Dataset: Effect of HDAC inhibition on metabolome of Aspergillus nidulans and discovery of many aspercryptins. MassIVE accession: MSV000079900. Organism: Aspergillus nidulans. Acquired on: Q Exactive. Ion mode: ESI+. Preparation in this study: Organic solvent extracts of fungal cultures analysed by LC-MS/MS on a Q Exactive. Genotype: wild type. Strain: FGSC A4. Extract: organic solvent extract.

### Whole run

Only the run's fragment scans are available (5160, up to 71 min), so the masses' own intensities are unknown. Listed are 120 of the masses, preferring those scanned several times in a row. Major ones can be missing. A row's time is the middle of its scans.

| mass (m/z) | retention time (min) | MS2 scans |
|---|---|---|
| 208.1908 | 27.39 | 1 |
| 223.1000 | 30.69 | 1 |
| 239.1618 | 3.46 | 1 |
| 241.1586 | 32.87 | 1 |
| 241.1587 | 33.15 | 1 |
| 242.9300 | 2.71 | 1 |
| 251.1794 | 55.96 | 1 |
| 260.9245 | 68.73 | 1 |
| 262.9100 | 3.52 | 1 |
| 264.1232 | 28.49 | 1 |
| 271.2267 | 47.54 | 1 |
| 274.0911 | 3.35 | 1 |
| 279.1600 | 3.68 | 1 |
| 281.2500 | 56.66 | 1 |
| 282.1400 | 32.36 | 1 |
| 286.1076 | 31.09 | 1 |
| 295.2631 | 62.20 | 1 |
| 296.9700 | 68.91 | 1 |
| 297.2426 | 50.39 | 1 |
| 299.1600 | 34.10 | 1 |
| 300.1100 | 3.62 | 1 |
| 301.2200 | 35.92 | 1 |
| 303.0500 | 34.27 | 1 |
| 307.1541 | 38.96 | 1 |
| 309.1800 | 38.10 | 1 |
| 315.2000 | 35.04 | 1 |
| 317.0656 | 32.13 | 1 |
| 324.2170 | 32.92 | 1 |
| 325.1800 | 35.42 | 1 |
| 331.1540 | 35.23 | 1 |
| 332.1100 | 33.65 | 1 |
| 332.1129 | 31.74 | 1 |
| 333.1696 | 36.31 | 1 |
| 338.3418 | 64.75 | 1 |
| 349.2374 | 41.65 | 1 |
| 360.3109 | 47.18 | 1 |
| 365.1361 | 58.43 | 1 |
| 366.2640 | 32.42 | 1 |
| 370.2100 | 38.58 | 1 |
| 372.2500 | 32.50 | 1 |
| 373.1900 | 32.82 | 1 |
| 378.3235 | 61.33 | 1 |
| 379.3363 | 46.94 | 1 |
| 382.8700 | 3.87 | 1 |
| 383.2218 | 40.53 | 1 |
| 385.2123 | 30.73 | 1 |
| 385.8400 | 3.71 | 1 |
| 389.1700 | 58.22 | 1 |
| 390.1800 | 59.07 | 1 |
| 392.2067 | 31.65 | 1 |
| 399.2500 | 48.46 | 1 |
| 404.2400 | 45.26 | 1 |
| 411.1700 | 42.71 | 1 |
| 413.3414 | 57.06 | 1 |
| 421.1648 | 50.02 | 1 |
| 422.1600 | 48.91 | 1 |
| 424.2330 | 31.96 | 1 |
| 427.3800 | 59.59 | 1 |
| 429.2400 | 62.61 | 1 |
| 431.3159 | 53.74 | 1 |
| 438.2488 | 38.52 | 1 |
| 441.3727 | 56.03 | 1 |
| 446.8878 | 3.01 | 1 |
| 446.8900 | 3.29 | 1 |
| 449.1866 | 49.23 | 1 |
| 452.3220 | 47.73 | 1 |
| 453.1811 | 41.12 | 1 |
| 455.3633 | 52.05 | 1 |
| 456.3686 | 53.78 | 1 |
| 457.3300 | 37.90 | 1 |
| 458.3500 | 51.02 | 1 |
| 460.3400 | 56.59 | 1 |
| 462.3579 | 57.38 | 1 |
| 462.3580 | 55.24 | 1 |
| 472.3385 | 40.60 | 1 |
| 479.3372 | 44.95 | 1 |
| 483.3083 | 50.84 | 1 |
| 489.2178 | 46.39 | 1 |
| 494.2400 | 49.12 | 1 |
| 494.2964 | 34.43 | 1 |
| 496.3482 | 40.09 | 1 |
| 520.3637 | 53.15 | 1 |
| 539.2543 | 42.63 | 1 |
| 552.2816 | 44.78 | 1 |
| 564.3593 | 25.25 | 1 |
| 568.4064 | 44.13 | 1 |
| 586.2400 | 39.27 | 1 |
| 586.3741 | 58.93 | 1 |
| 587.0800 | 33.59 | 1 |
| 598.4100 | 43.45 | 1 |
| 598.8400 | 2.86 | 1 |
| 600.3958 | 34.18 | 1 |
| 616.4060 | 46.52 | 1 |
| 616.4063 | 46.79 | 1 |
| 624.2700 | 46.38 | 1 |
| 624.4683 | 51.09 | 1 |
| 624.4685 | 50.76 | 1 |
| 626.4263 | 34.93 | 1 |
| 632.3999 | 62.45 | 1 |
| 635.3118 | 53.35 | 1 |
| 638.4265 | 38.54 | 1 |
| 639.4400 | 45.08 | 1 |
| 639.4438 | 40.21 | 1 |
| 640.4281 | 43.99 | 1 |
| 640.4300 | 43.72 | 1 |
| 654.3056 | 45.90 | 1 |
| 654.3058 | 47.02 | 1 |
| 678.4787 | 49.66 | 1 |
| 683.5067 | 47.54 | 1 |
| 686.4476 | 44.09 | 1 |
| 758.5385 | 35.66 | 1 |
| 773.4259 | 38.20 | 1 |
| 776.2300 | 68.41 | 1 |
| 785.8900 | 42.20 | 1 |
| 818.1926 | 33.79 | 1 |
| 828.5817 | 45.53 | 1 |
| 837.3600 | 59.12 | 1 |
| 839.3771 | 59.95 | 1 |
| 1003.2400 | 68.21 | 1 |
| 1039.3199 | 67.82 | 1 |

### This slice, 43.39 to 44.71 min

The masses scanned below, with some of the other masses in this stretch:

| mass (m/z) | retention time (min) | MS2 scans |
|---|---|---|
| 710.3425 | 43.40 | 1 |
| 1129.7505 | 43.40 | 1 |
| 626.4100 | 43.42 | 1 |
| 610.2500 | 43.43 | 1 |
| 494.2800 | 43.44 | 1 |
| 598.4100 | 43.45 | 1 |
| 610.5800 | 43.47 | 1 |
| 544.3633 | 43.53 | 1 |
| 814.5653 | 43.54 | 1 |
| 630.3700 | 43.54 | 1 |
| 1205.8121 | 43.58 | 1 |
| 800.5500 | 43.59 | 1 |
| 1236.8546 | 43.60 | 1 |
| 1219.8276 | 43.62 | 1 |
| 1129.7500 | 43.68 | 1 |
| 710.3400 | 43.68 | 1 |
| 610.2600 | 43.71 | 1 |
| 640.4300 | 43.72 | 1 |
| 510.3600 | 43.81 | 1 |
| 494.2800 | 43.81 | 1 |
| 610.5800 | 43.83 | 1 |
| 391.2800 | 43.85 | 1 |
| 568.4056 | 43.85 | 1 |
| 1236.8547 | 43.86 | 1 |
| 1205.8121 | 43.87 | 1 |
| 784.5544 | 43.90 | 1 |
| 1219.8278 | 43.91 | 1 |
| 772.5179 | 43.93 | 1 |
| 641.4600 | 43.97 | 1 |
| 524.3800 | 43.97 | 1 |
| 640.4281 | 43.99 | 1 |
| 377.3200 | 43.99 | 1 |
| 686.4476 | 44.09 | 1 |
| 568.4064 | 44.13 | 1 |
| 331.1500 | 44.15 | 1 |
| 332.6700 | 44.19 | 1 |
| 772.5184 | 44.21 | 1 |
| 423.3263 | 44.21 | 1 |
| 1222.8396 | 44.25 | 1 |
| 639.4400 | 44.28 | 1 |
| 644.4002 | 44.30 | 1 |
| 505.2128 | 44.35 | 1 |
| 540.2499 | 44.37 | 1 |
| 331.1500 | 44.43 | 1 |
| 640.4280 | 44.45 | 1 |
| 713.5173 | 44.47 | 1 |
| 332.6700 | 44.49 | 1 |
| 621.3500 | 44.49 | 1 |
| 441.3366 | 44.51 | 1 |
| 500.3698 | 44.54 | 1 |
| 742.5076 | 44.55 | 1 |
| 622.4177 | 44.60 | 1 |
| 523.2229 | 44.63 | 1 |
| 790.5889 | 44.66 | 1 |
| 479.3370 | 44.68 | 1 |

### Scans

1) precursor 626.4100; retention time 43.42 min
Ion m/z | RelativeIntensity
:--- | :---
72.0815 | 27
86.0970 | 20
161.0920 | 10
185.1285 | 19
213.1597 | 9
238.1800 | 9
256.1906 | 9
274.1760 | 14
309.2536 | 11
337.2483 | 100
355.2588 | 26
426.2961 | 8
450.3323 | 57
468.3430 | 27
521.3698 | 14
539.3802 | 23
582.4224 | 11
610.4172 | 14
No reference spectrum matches. No confident formula. Losses from the precursor: CO2 to 582.4224. By mass alone: 161.0920 C6H13N2O3+, 86.0970 C5H12N+, 72.0815 C4H10N+.

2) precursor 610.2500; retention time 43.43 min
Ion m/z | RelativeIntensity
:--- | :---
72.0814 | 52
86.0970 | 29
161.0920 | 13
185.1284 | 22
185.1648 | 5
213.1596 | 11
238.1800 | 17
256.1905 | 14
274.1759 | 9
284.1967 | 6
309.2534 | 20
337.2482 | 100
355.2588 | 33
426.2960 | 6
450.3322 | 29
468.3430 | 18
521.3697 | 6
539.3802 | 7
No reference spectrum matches. No confident formula. By mass alone: 161.0920 C6H13N2O3+, 86.0970 C5H12N+, 72.0814 C4H10N+.

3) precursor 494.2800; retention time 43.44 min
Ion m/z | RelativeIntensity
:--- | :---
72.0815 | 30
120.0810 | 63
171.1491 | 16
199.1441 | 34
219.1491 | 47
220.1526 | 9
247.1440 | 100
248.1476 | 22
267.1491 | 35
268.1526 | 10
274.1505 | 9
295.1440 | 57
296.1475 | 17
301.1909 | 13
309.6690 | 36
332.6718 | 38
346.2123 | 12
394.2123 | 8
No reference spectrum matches. No confident formula. By mass alone: 120.0810 C8H10N+, 72.0815 C4H10N+.

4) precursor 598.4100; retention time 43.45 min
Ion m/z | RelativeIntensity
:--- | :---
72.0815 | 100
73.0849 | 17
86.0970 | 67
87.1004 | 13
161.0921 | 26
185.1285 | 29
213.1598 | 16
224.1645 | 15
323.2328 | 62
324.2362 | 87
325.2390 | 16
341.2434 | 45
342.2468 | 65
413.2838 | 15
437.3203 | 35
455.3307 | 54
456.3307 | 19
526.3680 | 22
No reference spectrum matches. No confident formula. By mass alone: 161.0921 C6H13N2O3+, 86.0970 C5H12N+, 72.0815 C4H10N+.

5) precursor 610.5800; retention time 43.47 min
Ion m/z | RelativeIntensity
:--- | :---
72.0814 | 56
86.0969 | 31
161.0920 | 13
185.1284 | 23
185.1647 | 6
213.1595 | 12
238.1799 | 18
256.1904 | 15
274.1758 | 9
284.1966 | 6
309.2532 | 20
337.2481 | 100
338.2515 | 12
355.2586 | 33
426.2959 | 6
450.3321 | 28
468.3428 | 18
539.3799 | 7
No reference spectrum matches. No confident formula. By mass alone: 161.0920 C6H13N2O3+, 86.0969 C5H12N+, 72.0814 C4H10N+.

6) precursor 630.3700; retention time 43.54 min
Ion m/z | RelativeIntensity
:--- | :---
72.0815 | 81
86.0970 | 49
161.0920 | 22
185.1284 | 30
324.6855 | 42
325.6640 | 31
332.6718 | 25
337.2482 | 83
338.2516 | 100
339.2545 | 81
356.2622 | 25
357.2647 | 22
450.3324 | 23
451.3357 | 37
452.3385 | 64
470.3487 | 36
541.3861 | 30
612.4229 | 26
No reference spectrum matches. No confident formula. By mass alone: 161.0920 C6H13N2O3+, 86.0970 C5H12N+, 72.0815 C4H10N+.

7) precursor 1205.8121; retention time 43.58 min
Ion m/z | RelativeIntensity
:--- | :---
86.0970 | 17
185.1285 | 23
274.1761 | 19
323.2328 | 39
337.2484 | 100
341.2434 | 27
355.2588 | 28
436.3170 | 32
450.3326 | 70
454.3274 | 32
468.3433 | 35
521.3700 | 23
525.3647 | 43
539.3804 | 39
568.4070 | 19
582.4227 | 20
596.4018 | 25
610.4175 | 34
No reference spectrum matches. No confident formula. By mass alone: 86.0970 C5H12N+.

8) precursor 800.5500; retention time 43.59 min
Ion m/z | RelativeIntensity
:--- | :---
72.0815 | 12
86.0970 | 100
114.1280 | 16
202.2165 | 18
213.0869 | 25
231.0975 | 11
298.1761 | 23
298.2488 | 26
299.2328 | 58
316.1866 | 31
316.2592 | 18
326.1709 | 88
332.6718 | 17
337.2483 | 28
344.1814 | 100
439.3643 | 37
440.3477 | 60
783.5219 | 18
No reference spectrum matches. No confident formula. By mass alone: 114.1280 C7H16N+, 86.0970 C5H12N+, 72.0815 C4H10N+.

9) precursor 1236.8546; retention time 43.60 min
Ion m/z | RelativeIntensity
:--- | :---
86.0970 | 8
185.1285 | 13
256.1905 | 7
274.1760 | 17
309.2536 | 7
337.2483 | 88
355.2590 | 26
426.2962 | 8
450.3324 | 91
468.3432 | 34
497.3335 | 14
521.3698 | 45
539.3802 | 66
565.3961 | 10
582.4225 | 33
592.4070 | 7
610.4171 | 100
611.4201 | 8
Likely formula C31H55N5O7 ([2M+NH4]+, ion C62H114N11O14+). Class: Peptidomimetics. Another ion of the same compound would help confirm this.

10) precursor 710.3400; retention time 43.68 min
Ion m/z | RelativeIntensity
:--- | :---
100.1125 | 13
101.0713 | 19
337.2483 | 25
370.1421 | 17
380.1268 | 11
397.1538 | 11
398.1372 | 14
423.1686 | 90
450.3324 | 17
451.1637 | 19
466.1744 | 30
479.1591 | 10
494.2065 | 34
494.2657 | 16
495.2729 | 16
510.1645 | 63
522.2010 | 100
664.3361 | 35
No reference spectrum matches. No confident formula. Losses from the precursor: CH2O2 to 664.3361. By mass alone: 101.0713 C4H9N2O+, 100.1125 C6H14N+.

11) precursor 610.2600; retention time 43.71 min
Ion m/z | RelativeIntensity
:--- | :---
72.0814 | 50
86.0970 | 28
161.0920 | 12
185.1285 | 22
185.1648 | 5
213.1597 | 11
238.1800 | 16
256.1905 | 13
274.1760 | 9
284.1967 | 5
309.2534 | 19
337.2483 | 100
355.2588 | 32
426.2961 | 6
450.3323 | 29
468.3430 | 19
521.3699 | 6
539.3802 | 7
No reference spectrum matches. No confident formula. By mass alone: 161.0920 C6H13N2O3+, 86.0970 C5H12N+, 72.0814 C4H10N+.

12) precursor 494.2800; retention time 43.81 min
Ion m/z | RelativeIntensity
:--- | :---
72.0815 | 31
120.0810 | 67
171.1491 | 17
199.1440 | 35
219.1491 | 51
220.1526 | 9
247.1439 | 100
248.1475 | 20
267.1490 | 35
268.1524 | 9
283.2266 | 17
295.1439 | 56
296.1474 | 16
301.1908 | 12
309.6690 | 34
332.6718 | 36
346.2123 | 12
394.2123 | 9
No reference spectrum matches. No confident formula. By mass alone: 120.0810 C8H10N+, 72.0815 C4H10N+.

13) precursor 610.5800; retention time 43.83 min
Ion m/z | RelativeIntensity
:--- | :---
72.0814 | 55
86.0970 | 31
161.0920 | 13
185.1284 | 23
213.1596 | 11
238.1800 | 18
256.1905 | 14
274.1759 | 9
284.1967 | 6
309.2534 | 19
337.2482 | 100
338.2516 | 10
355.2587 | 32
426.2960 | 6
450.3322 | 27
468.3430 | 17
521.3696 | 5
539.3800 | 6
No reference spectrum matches. No confident formula. By mass alone: 161.0920 C6H13N2O3+, 86.0970 C5H12N+, 72.0814 C4H10N+.

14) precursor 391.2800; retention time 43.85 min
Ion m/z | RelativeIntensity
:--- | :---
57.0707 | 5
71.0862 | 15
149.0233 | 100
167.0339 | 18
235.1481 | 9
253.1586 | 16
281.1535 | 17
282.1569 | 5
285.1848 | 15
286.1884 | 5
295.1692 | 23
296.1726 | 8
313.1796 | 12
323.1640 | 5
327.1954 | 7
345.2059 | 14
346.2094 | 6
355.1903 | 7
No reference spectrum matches. No confident formula. By mass alone: 71.0862 C5H11+, 57.0707 C4H9+.

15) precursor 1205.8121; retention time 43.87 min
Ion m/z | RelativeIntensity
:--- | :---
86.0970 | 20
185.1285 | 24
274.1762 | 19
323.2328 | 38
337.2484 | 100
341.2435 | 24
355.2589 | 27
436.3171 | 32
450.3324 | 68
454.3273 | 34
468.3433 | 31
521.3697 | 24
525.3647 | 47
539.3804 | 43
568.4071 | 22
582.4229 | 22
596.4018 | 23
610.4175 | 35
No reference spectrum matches. No confident formula. By mass alone: 86.0970 C5H12N+.

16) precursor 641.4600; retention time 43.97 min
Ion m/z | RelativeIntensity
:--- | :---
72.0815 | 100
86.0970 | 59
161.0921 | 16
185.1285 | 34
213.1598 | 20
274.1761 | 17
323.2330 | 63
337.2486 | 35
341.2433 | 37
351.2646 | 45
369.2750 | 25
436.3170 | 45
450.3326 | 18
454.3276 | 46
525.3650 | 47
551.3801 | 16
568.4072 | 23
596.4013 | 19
Tentatively Chrysogeamide B, CCCCCCC(C)C1CC(=O)NCC(=O)NC(C(C)C)C(=O)NC(CC(C)C)C(=O)NC(C)C(=O)NC(C(C)C)C(=O)O1 or a related isomer (C32H57N5O7, [M+NH4]+). Class: Peptidomimetics.

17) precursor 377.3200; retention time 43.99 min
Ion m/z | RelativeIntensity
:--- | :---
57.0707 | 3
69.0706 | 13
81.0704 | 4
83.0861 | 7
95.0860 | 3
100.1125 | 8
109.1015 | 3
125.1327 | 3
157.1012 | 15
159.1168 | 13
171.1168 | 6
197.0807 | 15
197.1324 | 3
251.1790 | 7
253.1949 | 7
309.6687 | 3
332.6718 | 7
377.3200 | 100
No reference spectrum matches. No confident formula. By mass alone: 159.1168 C12H15+, 157.1012 C12H13+, 100.1125 C6H14N+, 83.0861 C6H11+, 69.0706 C5H9+.

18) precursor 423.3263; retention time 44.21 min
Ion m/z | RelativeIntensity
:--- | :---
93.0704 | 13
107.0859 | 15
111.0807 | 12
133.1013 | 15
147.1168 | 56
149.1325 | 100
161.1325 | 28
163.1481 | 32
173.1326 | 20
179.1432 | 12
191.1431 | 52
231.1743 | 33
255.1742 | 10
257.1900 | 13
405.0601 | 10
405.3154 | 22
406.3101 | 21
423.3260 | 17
Composition C29H43O2+; not identified further.

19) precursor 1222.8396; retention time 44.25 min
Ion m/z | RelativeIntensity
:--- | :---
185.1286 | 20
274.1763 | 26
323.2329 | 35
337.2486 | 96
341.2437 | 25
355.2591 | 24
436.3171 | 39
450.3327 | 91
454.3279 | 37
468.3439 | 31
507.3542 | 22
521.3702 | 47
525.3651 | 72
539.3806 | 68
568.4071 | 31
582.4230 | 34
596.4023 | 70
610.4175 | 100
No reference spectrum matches. No confident formula.

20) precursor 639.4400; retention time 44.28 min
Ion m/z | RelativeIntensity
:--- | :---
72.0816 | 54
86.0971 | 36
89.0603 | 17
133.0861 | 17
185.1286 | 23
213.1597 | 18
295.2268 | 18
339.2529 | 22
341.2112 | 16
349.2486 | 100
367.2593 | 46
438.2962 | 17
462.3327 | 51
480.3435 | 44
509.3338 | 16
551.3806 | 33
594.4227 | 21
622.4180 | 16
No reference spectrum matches. No confident formula. By mass alone: 133.0861 C6H13O3+, 89.0603 C4H9O2+, 86.0971 C5H12N+, 72.0816 C4H10N+.

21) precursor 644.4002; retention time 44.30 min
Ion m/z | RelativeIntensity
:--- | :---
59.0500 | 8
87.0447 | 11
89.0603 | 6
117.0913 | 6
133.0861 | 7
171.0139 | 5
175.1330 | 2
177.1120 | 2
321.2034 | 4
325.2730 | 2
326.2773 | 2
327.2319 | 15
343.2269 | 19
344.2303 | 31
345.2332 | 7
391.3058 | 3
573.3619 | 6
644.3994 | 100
Likely formula C32H55N5O7 ([M+Na]+, ion C32H55N5NaO7+). Class: Peptidomimetics. Another ion of the same compound would help confirm this.

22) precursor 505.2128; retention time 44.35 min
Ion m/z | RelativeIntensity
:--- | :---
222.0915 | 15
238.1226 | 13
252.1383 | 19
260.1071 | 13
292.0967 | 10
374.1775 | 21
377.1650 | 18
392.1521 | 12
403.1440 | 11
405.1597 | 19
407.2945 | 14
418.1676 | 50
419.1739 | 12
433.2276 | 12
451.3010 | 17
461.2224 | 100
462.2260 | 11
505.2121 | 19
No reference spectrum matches. Candidate ion formulas, none certain: C32H29N2O4+ 0.31.

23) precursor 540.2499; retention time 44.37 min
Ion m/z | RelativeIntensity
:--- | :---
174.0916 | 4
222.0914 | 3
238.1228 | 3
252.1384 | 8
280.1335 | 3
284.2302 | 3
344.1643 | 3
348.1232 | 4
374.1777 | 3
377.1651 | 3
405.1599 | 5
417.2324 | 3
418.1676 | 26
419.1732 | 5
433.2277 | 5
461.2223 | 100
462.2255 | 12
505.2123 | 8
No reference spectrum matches. Candidate ion formulas, none certain: C32H34N3O5+ 0.34.

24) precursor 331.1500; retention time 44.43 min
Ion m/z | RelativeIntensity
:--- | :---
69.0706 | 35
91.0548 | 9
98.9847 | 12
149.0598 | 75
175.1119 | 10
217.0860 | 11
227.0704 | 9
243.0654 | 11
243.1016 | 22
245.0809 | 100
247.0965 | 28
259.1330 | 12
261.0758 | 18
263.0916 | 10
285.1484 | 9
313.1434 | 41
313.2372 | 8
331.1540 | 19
Probably not a sample metabolite as such: calcium adduct ion, CaC14H29NO3S+.

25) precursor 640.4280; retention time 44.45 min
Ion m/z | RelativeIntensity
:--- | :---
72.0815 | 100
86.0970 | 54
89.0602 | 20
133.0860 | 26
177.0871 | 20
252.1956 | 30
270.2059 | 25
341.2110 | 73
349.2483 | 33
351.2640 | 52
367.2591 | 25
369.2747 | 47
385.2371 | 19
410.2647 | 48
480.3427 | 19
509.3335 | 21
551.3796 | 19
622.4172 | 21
Likely formula C32H57N5O8 ([M+H]+, ion C32H58N5O8+).

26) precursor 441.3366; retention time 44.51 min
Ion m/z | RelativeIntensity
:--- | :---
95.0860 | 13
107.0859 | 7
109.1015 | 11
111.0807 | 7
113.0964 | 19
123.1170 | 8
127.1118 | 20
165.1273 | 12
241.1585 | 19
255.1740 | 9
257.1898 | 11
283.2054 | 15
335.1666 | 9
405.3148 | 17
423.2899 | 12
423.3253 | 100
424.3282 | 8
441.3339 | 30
Composition C29H45O3+; not identified further.

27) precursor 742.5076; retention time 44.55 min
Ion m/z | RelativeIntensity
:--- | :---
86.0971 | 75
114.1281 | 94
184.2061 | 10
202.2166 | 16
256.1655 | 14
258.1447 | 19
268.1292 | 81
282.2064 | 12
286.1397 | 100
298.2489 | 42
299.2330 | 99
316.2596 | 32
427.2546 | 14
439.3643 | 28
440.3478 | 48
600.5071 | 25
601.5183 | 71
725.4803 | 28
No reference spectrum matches. No confident formula. By mass alone: 114.1281 C7H16N+, 86.0971 C5H12N+.

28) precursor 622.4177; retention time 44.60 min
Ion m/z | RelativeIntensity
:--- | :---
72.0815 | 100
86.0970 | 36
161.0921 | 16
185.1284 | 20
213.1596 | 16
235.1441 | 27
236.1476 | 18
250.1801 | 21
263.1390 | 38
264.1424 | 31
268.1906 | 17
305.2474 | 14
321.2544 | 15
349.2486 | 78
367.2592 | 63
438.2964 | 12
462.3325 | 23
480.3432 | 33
Likely formula C32H55N5O7 ([M+H]+, ion C32H56N5O7+). Class: Peptidomimetics.

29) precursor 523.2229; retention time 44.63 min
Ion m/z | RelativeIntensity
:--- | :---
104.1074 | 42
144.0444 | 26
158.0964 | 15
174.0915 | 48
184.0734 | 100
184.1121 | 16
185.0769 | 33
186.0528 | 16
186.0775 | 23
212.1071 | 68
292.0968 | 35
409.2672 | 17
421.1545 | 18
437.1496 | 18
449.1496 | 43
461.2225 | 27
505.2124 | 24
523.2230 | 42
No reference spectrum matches. No confident formula. Losses from the precursor: H2O to 505.2124. By mass alone: 158.0964 C11H12N+, 104.1074 C5H14NO+.

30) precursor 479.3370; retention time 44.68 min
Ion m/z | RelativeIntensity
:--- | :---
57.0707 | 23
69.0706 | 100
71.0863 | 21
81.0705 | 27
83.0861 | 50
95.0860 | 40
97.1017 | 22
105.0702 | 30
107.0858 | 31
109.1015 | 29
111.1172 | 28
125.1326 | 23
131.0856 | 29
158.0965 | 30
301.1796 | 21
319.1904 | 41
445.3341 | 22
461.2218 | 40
Composition C28H47O6+; not identified further. Class: Steroids and steroid derivatives.

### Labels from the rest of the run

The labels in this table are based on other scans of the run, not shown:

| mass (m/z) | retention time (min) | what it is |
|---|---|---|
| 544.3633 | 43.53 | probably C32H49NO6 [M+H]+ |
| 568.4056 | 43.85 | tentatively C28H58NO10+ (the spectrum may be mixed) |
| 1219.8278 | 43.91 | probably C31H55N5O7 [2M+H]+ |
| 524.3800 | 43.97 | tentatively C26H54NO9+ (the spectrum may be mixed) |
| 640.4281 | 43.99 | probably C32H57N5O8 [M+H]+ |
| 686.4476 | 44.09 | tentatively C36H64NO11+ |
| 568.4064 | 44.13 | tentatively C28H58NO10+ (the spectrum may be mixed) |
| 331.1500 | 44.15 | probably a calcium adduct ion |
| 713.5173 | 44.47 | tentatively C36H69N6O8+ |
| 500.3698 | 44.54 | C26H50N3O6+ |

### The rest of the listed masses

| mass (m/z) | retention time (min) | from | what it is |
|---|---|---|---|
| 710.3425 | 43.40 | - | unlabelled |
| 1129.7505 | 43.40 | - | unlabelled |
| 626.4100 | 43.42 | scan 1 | unlabelled |
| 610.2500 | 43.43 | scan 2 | unlabelled |
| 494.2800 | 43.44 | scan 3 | unlabelled |
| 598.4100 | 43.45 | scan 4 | unlabelled |
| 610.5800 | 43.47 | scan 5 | unlabelled |
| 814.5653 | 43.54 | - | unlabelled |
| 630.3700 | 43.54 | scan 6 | unlabelled |
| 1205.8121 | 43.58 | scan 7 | unlabelled |
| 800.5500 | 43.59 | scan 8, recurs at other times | unlabelled (perhaps background, or a peak's tail) |
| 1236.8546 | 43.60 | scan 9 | probably C31H55N5O7 [2M+NH4]+ |
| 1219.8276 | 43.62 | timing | probably [2M+H]+ of the molecule that gives 1236.8546 (C31H55N5O7) |
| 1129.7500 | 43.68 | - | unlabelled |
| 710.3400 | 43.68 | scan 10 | unlabelled |
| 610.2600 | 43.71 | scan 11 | unlabelled |
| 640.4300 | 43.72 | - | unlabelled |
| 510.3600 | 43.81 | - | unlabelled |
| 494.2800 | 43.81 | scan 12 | unlabelled |
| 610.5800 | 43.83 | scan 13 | unlabelled |
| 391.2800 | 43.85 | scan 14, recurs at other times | unlabelled (perhaps background, or a peak's tail) |
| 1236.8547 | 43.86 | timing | probably [2M+NH4]+ of the molecule that gives 1219.8278 (C31H55N5O7) |
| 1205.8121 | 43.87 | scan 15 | unlabelled |
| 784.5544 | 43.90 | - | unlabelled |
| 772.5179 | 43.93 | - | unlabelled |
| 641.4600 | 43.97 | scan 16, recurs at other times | tentatively Chrysogeamide B or an isomer, C32H57N5O7 [M+NH4]+ (perhaps background, or a peak's tail) |
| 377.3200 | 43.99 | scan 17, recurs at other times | unlabelled (perhaps background, or a peak's tail) |
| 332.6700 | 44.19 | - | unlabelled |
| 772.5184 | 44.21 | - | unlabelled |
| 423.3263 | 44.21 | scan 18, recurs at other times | C29H43O2+ (perhaps background, or a peak's tail) |
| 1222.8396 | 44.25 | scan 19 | unlabelled |
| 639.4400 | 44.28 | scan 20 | unlabelled |
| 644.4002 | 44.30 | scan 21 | probably C32H55N5O7 [M+Na]+ |
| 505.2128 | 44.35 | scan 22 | unlabelled |
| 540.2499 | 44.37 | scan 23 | unlabelled |
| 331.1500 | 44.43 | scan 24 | probably a calcium adduct ion |
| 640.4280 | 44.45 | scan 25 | probably C32H57N5O8 [M+H]+ |
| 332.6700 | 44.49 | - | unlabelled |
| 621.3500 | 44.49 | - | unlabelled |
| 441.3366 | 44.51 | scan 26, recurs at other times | C29H45O3+ (perhaps background, or a peak's tail) |
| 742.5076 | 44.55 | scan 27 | unlabelled |
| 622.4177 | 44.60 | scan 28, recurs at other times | probably C32H55N5O7 [M+H]+ (perhaps background, or a peak's tail) |
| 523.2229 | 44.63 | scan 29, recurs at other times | unlabelled (perhaps background, or a peak's tail) |
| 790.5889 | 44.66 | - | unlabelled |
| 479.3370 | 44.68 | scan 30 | C28H47O6+ |

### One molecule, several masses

- At 43.60 min, 2 masses probably come from one molecule, C31H55N5O7: 1236.8546 [2M+NH4]+ and 1219.8276 [2M+H]+.
- At 43.91 min, 2 masses probably come from one molecule, C31H55N5O7: 1219.8278 [2M+H]+ and 1236.8547 [2M+NH4]+.